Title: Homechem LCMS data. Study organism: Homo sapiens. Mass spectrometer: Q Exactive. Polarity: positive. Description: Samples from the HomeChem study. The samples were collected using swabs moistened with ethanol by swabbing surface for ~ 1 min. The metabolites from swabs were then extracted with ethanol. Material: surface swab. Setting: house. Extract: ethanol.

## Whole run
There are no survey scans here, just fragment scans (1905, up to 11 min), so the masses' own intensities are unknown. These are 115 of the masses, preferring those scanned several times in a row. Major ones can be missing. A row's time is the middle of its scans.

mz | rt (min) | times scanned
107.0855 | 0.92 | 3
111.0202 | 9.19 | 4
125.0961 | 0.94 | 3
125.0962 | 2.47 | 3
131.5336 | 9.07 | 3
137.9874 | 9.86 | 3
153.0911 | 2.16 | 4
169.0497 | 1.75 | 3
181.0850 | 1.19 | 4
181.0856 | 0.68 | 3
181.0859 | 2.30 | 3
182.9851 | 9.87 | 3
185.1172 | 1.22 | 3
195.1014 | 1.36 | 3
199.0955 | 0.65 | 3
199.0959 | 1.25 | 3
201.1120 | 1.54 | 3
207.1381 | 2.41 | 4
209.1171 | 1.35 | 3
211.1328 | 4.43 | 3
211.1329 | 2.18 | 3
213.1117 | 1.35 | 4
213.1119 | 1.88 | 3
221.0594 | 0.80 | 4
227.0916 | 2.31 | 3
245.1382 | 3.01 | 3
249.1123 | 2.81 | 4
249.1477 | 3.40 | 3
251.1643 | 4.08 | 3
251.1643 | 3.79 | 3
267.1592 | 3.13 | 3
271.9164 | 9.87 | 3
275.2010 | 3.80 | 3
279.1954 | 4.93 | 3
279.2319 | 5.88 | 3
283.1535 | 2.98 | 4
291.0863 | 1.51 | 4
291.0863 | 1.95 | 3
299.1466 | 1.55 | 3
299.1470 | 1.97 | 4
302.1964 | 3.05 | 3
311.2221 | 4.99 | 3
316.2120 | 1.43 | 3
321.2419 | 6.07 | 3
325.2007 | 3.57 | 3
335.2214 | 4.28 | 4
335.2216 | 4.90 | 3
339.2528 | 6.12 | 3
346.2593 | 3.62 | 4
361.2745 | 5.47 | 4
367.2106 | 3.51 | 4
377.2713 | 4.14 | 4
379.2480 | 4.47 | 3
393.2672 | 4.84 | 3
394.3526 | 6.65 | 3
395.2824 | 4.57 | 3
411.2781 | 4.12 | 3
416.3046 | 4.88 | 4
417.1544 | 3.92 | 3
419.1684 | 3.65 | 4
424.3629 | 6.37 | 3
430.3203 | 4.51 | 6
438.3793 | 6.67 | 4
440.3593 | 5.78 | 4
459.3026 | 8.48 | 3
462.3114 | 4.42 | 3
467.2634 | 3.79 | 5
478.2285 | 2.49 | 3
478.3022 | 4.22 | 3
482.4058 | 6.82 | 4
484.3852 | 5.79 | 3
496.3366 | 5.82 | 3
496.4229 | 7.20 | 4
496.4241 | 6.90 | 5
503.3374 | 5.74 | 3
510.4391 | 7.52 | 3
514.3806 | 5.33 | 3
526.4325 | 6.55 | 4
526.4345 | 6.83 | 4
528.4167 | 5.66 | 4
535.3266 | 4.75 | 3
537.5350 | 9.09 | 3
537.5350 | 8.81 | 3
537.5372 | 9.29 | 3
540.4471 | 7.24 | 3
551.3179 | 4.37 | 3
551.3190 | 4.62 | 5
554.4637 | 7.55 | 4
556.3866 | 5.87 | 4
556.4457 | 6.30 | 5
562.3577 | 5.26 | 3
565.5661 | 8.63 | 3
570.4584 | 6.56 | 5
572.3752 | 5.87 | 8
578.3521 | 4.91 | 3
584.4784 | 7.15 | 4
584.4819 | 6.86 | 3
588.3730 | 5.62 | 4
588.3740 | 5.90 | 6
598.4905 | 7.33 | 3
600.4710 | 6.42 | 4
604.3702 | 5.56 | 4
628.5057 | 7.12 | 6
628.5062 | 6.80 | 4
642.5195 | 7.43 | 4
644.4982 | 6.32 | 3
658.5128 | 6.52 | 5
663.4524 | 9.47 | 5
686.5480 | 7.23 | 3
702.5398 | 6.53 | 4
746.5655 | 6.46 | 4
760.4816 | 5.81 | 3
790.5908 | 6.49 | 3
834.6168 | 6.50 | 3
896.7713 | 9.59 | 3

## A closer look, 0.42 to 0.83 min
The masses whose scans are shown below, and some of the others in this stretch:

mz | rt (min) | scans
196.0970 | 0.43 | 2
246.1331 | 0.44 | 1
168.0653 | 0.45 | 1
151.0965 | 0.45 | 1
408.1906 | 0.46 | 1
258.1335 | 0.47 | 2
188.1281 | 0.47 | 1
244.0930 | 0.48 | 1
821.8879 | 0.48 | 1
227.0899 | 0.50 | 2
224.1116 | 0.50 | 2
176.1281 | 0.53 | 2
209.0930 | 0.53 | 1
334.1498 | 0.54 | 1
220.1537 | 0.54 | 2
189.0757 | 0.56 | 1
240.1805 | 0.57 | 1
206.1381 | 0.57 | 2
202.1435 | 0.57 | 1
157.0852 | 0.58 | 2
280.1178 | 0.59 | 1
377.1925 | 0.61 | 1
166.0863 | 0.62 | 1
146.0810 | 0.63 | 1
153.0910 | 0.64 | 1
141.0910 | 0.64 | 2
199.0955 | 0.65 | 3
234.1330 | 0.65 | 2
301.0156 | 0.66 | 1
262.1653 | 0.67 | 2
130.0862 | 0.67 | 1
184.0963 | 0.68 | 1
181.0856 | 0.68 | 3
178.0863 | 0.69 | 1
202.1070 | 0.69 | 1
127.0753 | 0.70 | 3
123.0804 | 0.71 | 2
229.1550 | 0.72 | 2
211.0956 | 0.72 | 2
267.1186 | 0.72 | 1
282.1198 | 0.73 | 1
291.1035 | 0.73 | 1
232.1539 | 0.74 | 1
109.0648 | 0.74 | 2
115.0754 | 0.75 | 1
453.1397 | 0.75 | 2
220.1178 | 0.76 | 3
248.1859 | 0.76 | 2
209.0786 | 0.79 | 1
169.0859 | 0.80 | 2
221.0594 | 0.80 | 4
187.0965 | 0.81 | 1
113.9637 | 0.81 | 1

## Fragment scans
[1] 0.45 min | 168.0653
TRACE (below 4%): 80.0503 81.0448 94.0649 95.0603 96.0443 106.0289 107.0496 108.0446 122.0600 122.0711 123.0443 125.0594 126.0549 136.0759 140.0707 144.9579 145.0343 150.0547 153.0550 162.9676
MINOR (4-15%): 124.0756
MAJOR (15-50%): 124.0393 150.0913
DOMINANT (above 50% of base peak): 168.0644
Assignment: Composition C8H10NO3+; not identified further. Possibly formed in the source. Confidence 0.99.
Peak assignments:
  m/z 122.0600 C7H8NO+ loss of CH2O2
  m/z 124.0393 C6H6NO2+ loss of C2H4O
  m/z 124.0756 C7H10NO+ loss of CO2
  m/z 140.0707 C7H10NO2+ loss of CO
  m/z 150.0547 C8H8NO2+ loss of H2O
  m/z 168.0644 C8H10NO3+ (precursor)

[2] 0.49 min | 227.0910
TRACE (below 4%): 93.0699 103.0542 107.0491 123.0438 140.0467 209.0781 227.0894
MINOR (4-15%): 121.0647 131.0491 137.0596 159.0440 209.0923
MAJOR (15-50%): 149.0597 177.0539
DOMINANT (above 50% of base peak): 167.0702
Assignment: Likely formula C11H14O5 ([M+H]+, ion C11H15O5+). Confidence 0.97.
Peak assignments:
  m/z 121.0647 C8H9O+ loss of C3H6O4
  m/z 131.0491 C9H7O+
  m/z 137.0596 C8H9O2+ loss of C3H6O3
  m/z 149.0597 C9H9O2+ loss of C2H6O3
  m/z 159.0440 C10H7O2+
  m/z 167.0702 C9H11O3+ loss of C2H4O2
  m/z 177.0539 C10H9O3+
  m/z 227.0894 C11H15O5+ (precursor)

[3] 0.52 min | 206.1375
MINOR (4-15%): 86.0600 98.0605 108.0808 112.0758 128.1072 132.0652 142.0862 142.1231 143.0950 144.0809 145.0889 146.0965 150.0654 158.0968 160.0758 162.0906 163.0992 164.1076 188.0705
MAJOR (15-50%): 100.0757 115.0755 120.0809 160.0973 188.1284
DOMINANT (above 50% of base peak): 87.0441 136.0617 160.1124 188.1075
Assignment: Ion formula probably C9H20NO4+.

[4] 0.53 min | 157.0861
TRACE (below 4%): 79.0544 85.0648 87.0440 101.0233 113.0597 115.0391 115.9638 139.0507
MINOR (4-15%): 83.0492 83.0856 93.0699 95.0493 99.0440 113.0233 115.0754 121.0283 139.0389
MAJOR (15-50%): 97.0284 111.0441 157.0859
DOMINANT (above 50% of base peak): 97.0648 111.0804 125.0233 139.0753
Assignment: Likely formula C8H12O3 ([M+H]+, ion C8H13O3+). Confidence 0.81.
Peak assignments:
  m/z 83.0492 C5H7O+ loss of C3H6O2
  m/z 83.0856 C6H11+ loss of C2H2O3
  m/z 93.0699 C7H9+ loss of CH2O2 + H2O
  m/z 95.0493 C6H7O+ loss of C2H6O2
  m/z 97.0284 C5H5O2+ loss of C3H8O
  m/z 97.0648 C6H9O+ loss of C2H4O2
  m/z 99.0440 C5H7O2+ loss of C3H6O
  m/z 111.0441 C6H7O2+ loss of C2H6O
  m/z 111.0804 C7H11O+ loss of CH2O2
  m/z 113.0233 C5H5O3+ loss of C3H8
  m/z 115.0754 C6H11O2+ loss of C2H2O
  m/z 139.0753 C8H11O2+ loss of H2O
  m/z 157.0859 C8H13O3+ (precursor)

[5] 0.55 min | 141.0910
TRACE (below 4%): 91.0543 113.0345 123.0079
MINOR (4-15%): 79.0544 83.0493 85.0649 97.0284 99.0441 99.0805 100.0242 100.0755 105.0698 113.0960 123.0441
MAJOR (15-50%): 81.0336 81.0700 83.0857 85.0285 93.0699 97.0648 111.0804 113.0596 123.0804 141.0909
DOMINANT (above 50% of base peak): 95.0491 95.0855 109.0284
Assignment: Composition C8H13O2+; not identified further. Confidence 1.00.
Possible structures (probability):
  0.21 3-(oxan-2-yl)propanoic acid, O=C(O)CCC1CCCCO1 as [M+H-H2O]+
  0.10 Dimedone, CC1(C)CC(=O)CC(=O)C1 as [M+H]+
  0.06 5-(1-hydroxy-2-methylpropyl)oxolan-2-one, CC(C)C(O)C1CCC(=O)O1 as [M+H-H2O]+
  0.63 none of these
Peak assignments:
  m/z 79.0544 C6H7+ loss of C2H6O2
  m/z 81.0336 C5H5O+ loss of C3H8O
  m/z 81.0700 C6H9+ loss of C2H4O2
  m/z 83.0493 C5H7O+ loss of C3H6O
  m/z 83.0857 C6H11+ loss of C2H2O2
  m/z 85.0285 C4H5O2+ loss of C4H8
  m/z 85.0649 C5H9O+ loss of C3H4O
  m/z 93.0699 C7H9+ loss of CH4O2
  m/z 95.0491 C6H7O+ loss of C2H6O
  m/z 95.0855 C7H11+ loss of CH2O2
  m/z 97.0284 C5H5O2+ loss of C3H8
  m/z 97.0648 C6H9O+ loss of C2H4O
  m/z 99.0441 C5H7O2+ loss of C3H6
  m/z 99.0805 C6H11O+ loss of C2H2O
  m/z 105.0698 C8H9+ loss of 2 H2O
  m/z 111.0804 C7H11O+ loss of CH2O
  m/z 113.0596 C6H9O2+ loss of C2H4
  m/z 113.0960 C7H13O+ loss of CO
  m/z 141.0909 C8H13O2+ (precursor)

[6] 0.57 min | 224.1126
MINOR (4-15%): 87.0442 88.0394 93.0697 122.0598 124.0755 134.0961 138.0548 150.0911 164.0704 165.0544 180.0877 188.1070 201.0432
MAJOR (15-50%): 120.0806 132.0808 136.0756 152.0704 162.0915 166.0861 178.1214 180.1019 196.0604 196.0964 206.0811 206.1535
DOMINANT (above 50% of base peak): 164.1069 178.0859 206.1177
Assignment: Composition C8H18NO6+; not identified further. This scan alone may not settle the call.

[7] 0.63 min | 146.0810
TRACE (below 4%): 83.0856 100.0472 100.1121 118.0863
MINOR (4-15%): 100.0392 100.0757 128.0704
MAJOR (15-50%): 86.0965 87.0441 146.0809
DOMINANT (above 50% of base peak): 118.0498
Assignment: Likely formula C6H11NO3 ([M+H]+, ion C6H12NO3+). Confidence 0.99. Class: Carboxylic acids and derivatives.
Peak assignments:
  m/z 87.0441 C4H7O2+ loss of C2H5NO
  m/z 100.0392 C4H6NO2+ loss of C2H6O
  m/z 100.0757 C5H10NO+ loss of CH2O2
  m/z 118.0498 C4H8NO3+ loss of C2H4
  m/z 128.0704 C6H10NO2+ loss of H2O
  m/z 146.0809 C6H12NO3+ (precursor)

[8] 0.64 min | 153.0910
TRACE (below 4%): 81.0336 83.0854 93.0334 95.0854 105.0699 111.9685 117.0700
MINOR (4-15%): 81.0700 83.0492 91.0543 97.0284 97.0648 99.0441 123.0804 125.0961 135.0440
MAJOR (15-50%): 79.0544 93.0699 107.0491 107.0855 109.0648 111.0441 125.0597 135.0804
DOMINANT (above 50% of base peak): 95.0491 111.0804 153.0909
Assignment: Composition C9H13O2+; not identified further. Confidence 1.00.
Peak assignments:
  m/z 79.0544 C6H7+ loss of C3H6O2
  m/z 81.0700 C6H9+ loss of C3H4O2
  m/z 83.0492 C5H7O+ loss of C4H6O
  m/z 91.0543 C7H7+ loss of C2H6O2
  m/z 93.0699 C7H9+ loss of C2H4O2
  m/z 95.0491 C6H7O+ loss of C3H6O
  m/z 97.0284 C5H5O2+ loss of C4H8
  m/z 97.0648 C6H9O+ loss of C3H4O
  m/z 99.0441 C5H7O2+ loss of C4H6
  m/z 107.0491 C7H7O+ loss of C2H6O
  m/z 107.0855 C8H11+ loss of CH2O2
  m/z 109.0648 C7H9O+ loss of C2H4O
  m/z 111.0441 C6H7O2+ loss of C3H6
  m/z 111.0804 C7H11O+ loss of C2H2O
  m/z 125.0597 C7H9O2+ loss of C2H4
  m/z 153.0909 C9H13O2+ (precursor)

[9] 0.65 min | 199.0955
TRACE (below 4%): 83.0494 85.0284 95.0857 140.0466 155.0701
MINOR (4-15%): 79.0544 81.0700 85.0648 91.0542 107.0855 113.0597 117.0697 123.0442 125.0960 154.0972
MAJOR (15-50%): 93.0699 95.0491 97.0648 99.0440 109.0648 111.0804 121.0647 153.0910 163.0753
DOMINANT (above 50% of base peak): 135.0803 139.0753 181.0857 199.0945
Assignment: Precursor loses H2O to 181.0857, 2 H2O to 163.0753, CH2O2 to 153.0910, C2H4O2 to 139.0753. Fragments with one fitting formula: 123.0442 C7H7O2+, 121.0647 C8H9O+, 113.0597 C6H9O2+, 111.0804 C7H11O+, 109.0648 C7H9O+, 107.0855 C8H11+, 99.0440 C5H7O2+, 97.0648 C6H9O+, 95.0491 C6H7O+, 93.0699 C7H9+, 91.0542 C7H7+, 85.0648 C5H9O+, 79.0544 C6H7+. Formula: undetermined. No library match.

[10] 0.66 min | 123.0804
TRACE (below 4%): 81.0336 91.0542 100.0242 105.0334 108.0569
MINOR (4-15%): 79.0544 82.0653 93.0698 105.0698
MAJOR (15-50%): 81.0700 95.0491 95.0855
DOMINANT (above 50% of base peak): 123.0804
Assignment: Composition C8H11O+; not identified further. Confidence 1.00.
Possible structures for C8H10O [M+H]+ (probability):
  0.10 2-Methylbenzyl alcohol, Cc1ccccc1CO
  0.90 none of these
Peak assignments:
  m/z 79.0544 C6H7+ loss of C2H4O
  m/z 81.0336 C5H5O+ loss of C3H6
  m/z 81.0700 C6H9+ loss of C2H2O
  m/z 93.0698 C7H9+ loss of CH2O
  m/z 95.0491 C6H7O+ loss of C2H4
  m/z 95.0855 C7H11+ loss of CO
  m/z 105.0698 C8H9+ loss of H2O

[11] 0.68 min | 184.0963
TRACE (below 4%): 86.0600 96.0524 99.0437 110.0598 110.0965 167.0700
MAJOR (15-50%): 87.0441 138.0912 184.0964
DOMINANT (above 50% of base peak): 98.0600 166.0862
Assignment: Composition C9H14NO3+; not identified further. Confidence 1.00.
Possible structures (probability):
  0.31 4-(4-oxopentanoylamino)butanoic acid, CC(=O)CCC(=O)NCCCC(=O)O as [M+H-H2O]+
  0.06 4-(pent-4-ynoylamino)butanoic acid, C#CCCC(=O)NCCCC(=O)O as [M+H]+
  0.63 none of these
Peak assignments:
  m/z 87.0441 C4H7O2+ loss of C5H7NO
  m/z 98.0600 C5H8NO+ loss of C4H6O2
  m/z 138.0912 C8H12NO+ loss of CH2O2
  m/z 166.0862 C9H12NO2+ loss of H2O
  m/z 184.0964 C9H14NO3+ (precursor)

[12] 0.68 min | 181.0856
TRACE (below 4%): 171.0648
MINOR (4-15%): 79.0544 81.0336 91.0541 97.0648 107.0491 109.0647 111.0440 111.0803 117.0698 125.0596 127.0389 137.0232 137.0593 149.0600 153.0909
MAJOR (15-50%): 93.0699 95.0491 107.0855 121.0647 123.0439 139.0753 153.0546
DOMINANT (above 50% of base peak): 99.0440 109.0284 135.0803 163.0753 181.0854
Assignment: Composition C10H13O3+; not identified further. Confidence 1.00.
Peak assignments:
  m/z 79.0544 C6H7+ loss of C4H6O3
  m/z 81.0336 C5H5O+ loss of C5H8O2
  m/z 91.0541 C7H7+ loss of C3H6O3
  m/z 93.0699 C7H9+ loss of C3H4O3
  m/z 95.0491 C6H7O+ loss of C4H6O2
  m/z 97.0648 C6H9O+ loss of C4H4O2
  m/z 99.0440 C5H7O2+ loss of C5H6O
  m/z 107.0491 C7H7O+ loss of C3H6O2
  m/z 107.0855 C8H11+ loss of C2H2O3
  m/z 109.0284 C6H5O2+ loss of C4H8O
  m/z 109.0647 C7H9O+ loss of C3H4O2
  m/z 111.0440 C6H7O2+ loss of C4H6O
  m/z 111.0803 C7H11O+ loss of C3H2O2
  m/z 117.0698 C9H9+ loss of CH2O2 + H2O
  m/z 121.0647 C8H9O+ loss of C2H4O2
  m/z 123.0439 C7H7O2+ loss of C3H6O
  m/z 125.0596 C7H9O2+ loss of C3H4O
  m/z 127.0389 C6H7O3+ loss of C4H6
  m/z 137.0232 C7H5O3+ loss of C3H8
  m/z 137.0593 C8H9O2+ loss of C2H4O
  m/z 139.0753 C8H11O2+ loss of C2H2O
  m/z 149.0600 C9H9O2+ loss of CH4O
  m/z 153.0546 C8H9O3+ loss of C2H4
  m/z 153.0909 C9H13O2+ loss of CO
  m/z 163.0753 C10H11O2+ loss of H2O
  m/z 181.0854 C10H13O3+ (precursor)

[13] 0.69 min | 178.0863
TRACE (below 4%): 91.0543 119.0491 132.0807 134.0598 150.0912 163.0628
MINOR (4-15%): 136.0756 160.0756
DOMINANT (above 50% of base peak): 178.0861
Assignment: Composition C10H12NO2+; not identified further. Confidence 1.00.
Peak assignments:
  m/z 91.0543 C7H7+ loss of C3H5NO2
  m/z 119.0491 C8H7O+ loss of C2H5NO
  m/z 132.0807 C9H10N+ loss of CH2O2
  m/z 134.0598 C8H8NO+ loss of C2H4O
  m/z 136.0756 C8H10NO+ loss of C2H2O
  m/z 150.0912 C9H12NO+ loss of CO
  m/z 160.0756 C10H10NO+ loss of H2O
  m/z 163.0628 C9H9NO2+•
  m/z 178.0861 C10H12NO2+ (precursor)

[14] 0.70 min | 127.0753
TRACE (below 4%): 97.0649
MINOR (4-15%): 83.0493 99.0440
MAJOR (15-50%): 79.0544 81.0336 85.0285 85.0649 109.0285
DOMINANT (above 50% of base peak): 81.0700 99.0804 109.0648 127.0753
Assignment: Composition C7H11O2+; not identified further. Confidence 1.00.
Peak assignments:
  m/z 79.0544 C6H7+ loss of CH4O2
  m/z 81.0336 C5H5O+ loss of C2H6O
  m/z 81.0700 C6H9+ loss of CH2O2
  m/z 83.0493 C5H7O+ loss of C2H4O
  m/z 85.0285 C4H5O2+ loss of C3H6
  m/z 85.0649 C5H9O+ loss of C2H2O
  m/z 99.0440 C5H7O2+ loss of C2H4
  m/z 99.0804 C6H11O+ loss of CO
  m/z 109.0648 C7H9O+ loss of H2O
  m/z 127.0753 C7H11O2+ (precursor)

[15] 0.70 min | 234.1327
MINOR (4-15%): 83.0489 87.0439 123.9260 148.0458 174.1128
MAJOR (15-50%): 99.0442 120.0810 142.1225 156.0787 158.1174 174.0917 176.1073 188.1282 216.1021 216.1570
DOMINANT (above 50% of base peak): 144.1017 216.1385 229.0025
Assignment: Ion formula probably C10H20NO5+. This scan alone may not settle the call. Confidence 0.89.
Peak assignments:
  m/z 83.0489 C5H7O+ loss of C5H13NO4
  m/z 87.0439 C4H7O2+ loss of C6H13NO3
  m/z 99.0442 C5H7O2+ loss of C5H13NO3
  m/z 120.0810 C8H10N+
  m/z 142.1225 C8H16NO+ loss of C2H4O4
  m/z 144.1017 C7H14NO2+ loss of C3H6O3
  m/z 158.1174 C8H16NO2+ loss of C2H4O3
  m/z 174.1128 C8H16NO3+ loss of C2H4O2
  m/z 188.1282 C9H18NO3+ loss of CH2O2

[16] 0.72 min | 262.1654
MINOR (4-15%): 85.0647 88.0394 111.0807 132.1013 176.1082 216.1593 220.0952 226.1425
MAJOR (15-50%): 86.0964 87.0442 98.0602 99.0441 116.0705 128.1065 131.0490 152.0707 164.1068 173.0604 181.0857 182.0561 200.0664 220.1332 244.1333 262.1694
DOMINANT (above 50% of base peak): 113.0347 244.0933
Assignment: Ion formula probably C12H24NO5+. This scan alone may not settle the call.

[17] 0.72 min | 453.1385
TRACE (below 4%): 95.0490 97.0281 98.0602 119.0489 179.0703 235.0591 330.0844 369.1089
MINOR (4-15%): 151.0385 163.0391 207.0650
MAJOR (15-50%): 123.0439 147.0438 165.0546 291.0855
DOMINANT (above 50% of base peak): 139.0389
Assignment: Likely formula C21H24O11 ([M+H]+, ion C21H25O11+). Confidence 0.98.
Possible structures for C21H24O11 [M+H]+ (probability):
  0.50 Catechin 7-O-glucopyranoside, OCC1OC(Oc2cc(O)c3c(c2)OC(c2ccc(O)c(O)c2)C(O)C3)C(O)C(O)C1O
  0.17 Catechin-5-O-glucoside, OCC1OC(Oc2cc(O)cc3c2CC(O)C(c2ccc(O)c(O)c2)O3)C(O)C(O)C1O
  0.07 Catechin 4'-O-glucopyranoside, OCC1OC(Oc2ccc(C3Oc4cc(O)cc(O)c4CC3O)cc2O)C(O)C(O)C1O
  0.05 Catechin 3'-glucoside, OCC1OC(Oc2cc(C3Oc4cc(O)cc(O)c4CC3O)ccc2O)C(O)C(O)C1O
  0.21 none of these
Peak assignments:
  m/z 123.0439 C7H7O2+
  m/z 139.0389 C7H7O3+
  m/z 147.0438 C9H7O2+
  m/z 151.0385 C8H7O3+
  m/z 163.0391 C9H7O3+
  m/z 165.0546 C9H9O3+
  m/z 207.0650 C11H11O4+
  m/z 291.0855 C15H15O6+ loss of C6H10O5

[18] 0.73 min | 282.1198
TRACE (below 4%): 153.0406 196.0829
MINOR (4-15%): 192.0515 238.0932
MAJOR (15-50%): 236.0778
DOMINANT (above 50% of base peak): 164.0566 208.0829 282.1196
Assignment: Likely formula C11H15N5O4 ([M+H]+, ion C11H16N5O4+). Confidence 0.95.
Peak assignments:
  m/z 164.0566 C6H6N5O+ loss of C5H10O3
  m/z 192.0515 C7H6N5O2+ loss of C4H10O2
  m/z 208.0829 C8H10N5O2+ loss of C3H6O2
  m/z 236.0778 C9H10N5O3+ loss of C2H6O
  m/z 238.0932 C9H12N5O3+ loss of C2H4O
  m/z 282.1196 C11H16N5O4+ (precursor)

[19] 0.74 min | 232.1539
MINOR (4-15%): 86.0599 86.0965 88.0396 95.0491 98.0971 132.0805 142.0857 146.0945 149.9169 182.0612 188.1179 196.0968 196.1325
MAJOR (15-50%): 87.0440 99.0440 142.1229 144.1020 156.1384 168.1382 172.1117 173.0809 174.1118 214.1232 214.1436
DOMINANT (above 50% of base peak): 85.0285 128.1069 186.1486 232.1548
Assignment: acylcarnitine; CAR 4:0; C11H21NO4; [M+H]+.
Peak assignments:
  m/z 85.0285 C4H5O2+ loss of C7H17NO2
  m/z 86.0599 C4H8NO+ loss of C7H14O3
  m/z 86.0965 C5H12N+ loss of C6H10O4
  m/z 87.0440 C4H7O2+ loss of C7H15NO2
  m/z 88.0396 C3H6NO2+ loss of C8H16O2
  m/z 95.0491 C6H7O+
  m/z 98.0971 C6H12N+ loss of C5H10O4
  m/z 99.0440 C5H7O2+ loss of C6H15NO2
  m/z 128.1069 C7H14NO+ loss of C4H8O3
  m/z 132.0805 C9H10N+
  m/z 142.0857 C7H12NO2+ loss of C4H10O2
  m/z 142.1229 C8H16NO+ loss of C3H6O3
  m/z 144.1020 C7H14NO2+ loss of C4H8O2
  m/z 156.1384 C9H18NO+ loss of C2H4O3
  m/z 168.1382 C10H18NO+ loss of CH2O2 + H2O
  m/z 173.0809 C8H13O4+ loss of C3H9N
  m/z 174.1118 C8H16NO3+ loss of C3H6O
  m/z 186.1486 C10H20NO2+ loss of CH2O2
  m/z 196.1325 C11H18NO2+ loss of 2 H2O
  m/z 214.1436 C11H20NO3+ loss of H2O
  m/z 232.1548 C11H22NO4+ (precursor)

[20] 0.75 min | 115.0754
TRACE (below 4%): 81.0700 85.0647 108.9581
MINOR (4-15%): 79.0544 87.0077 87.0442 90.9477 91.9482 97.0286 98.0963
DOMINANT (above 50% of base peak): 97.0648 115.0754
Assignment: Likely formula C6H10O2 ([M+H]+, ion C6H11O2+). Confidence 0.97.
Possible structures for C6H10O2 [M+H]+ (probability):
  0.07 3-hexenoic acid, CCC=CCC(=O)O
  0.06 Adipaldehyde, O=CCCCCC=O
  0.05 4-methyl-2-oxopentanal, CC(C)CC(=O)C=O
  0.05 2,3-hexanedione, CCCC(=O)C(C)=O
  0.04 Hexane-2,5-dione, CC(=O)CCC(C)=O
  0.73 none of these
Peak assignments:
  m/z 79.0544 C6H7+ loss of 2 H2O
  m/z 85.0647 C5H9O+ loss of CH2O
  m/z 87.0442 C4H7O2+ loss of C2H4
  m/z 97.0648 C6H9O+ loss of H2O
  m/z 115.0754 C6H11O2+ (precursor)

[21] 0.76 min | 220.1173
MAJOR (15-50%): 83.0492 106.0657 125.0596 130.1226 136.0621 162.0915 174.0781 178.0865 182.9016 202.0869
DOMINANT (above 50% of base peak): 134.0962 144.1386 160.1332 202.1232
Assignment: Ion formula probably C9H18NO5+. This scan alone may not settle the call.

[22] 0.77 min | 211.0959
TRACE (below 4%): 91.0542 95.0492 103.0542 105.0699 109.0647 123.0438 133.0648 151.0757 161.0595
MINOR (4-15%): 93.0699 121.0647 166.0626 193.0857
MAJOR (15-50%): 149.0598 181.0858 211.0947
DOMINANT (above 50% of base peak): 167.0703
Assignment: Ion formula probably C11H15O4+. This scan alone may not settle the call. Confidence 0.77.
Peak assignments:
  m/z 93.0699 C7H9+ loss of C4H6O4
  m/z 121.0647 C8H9O+ loss of C3H6O3
  m/z 149.0598 C9H9O2+ loss of C2H6O2
  m/z 167.0703 C9H11O3+ loss of C2H4O
  m/z 181.0858 C10H13O3+ loss of CH2O
  m/z 193.0857 C11H13O3+ loss of H2O
  m/z 211.0947 C11H15O4+ (precursor)

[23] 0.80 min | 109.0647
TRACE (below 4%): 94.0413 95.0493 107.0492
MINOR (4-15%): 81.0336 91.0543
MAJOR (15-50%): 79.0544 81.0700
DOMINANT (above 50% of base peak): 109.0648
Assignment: Composition C7H9O+; not identified further. Confidence 1.00.
Peak assignments:
  m/z 79.0544 C6H7+ loss of CH2O
  m/z 81.0336 C5H5O+ loss of C2H4
  m/z 81.0700 C6H9+ loss of CO
  m/z 91.0543 C7H7+ loss of H2O
  m/z 109.0648 C7H9O+ (precursor)

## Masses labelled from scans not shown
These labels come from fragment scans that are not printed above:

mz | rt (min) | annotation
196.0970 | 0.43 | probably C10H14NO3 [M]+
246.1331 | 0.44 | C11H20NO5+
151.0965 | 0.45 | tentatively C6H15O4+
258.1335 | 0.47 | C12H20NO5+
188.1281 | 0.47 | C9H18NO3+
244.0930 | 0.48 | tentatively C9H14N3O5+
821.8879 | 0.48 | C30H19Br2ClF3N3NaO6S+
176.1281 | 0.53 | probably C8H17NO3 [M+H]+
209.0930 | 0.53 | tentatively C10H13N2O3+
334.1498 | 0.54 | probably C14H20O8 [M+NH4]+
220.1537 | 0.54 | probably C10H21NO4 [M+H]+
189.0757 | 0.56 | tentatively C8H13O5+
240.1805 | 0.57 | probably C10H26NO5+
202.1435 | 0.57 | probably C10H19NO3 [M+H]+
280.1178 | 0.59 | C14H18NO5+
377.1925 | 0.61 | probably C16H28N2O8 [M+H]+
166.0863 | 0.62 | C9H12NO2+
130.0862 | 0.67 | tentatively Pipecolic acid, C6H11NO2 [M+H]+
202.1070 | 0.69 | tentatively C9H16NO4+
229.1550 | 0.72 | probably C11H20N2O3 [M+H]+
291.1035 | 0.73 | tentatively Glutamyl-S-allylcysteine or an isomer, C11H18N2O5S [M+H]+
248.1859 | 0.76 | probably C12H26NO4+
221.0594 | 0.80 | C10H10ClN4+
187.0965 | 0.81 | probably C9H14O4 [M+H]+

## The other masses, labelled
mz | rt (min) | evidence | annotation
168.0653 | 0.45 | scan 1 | C8H10NO3+
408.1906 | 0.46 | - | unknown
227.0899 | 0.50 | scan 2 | probably C11H14O5 [M+H]+
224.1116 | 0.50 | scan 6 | probably C8H18NO6+
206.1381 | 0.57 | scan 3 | tentatively C9H20NO4+
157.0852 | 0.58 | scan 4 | probably C8H12O3 [M+H]+
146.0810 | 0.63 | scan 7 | probably C6H11NO3 [M+H]+
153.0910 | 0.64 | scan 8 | C9H13O2+
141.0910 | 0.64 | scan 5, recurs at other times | C8H13O2+ (perhaps background, or a peak's tail)
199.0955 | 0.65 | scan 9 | unknown
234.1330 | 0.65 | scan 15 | tentatively C10H20NO5+
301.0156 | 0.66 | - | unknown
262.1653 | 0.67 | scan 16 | tentatively C12H24NO5+
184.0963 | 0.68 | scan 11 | C9H14NO3+
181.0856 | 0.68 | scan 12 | C10H13O3+
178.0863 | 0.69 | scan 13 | C10H12NO2+
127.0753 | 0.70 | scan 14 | C7H11O2+
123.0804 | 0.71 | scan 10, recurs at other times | C8H11O+ (perhaps background, or a peak's tail)
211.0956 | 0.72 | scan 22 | tentatively C11H15O4+
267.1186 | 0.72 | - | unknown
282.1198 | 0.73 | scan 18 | probably C11H15N5O4 [M+H]+
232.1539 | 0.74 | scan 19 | CAR 4:0, C11H21NO4 [M+H]+
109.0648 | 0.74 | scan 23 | C7H9O+
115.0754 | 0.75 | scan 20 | probably C6H10O2 [M+H]+
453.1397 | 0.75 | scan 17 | probably C21H24O11 [M+H]+
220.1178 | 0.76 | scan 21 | tentatively C9H18NO5+
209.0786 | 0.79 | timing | probably [M+Na]+ of the molecule that gives 187.0965 (C9H14O4)
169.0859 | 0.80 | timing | probably [M+H-H2O]+ of the molecule that gives 187.0965 (C9H14O4)
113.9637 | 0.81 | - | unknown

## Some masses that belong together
- At 0.81 min, 3 masses probably come from one molecule, C9H14O4: 187.0965 [M+H]+, 209.0786 [M+Na]+ and 169.0859 [M+H-H2O]+.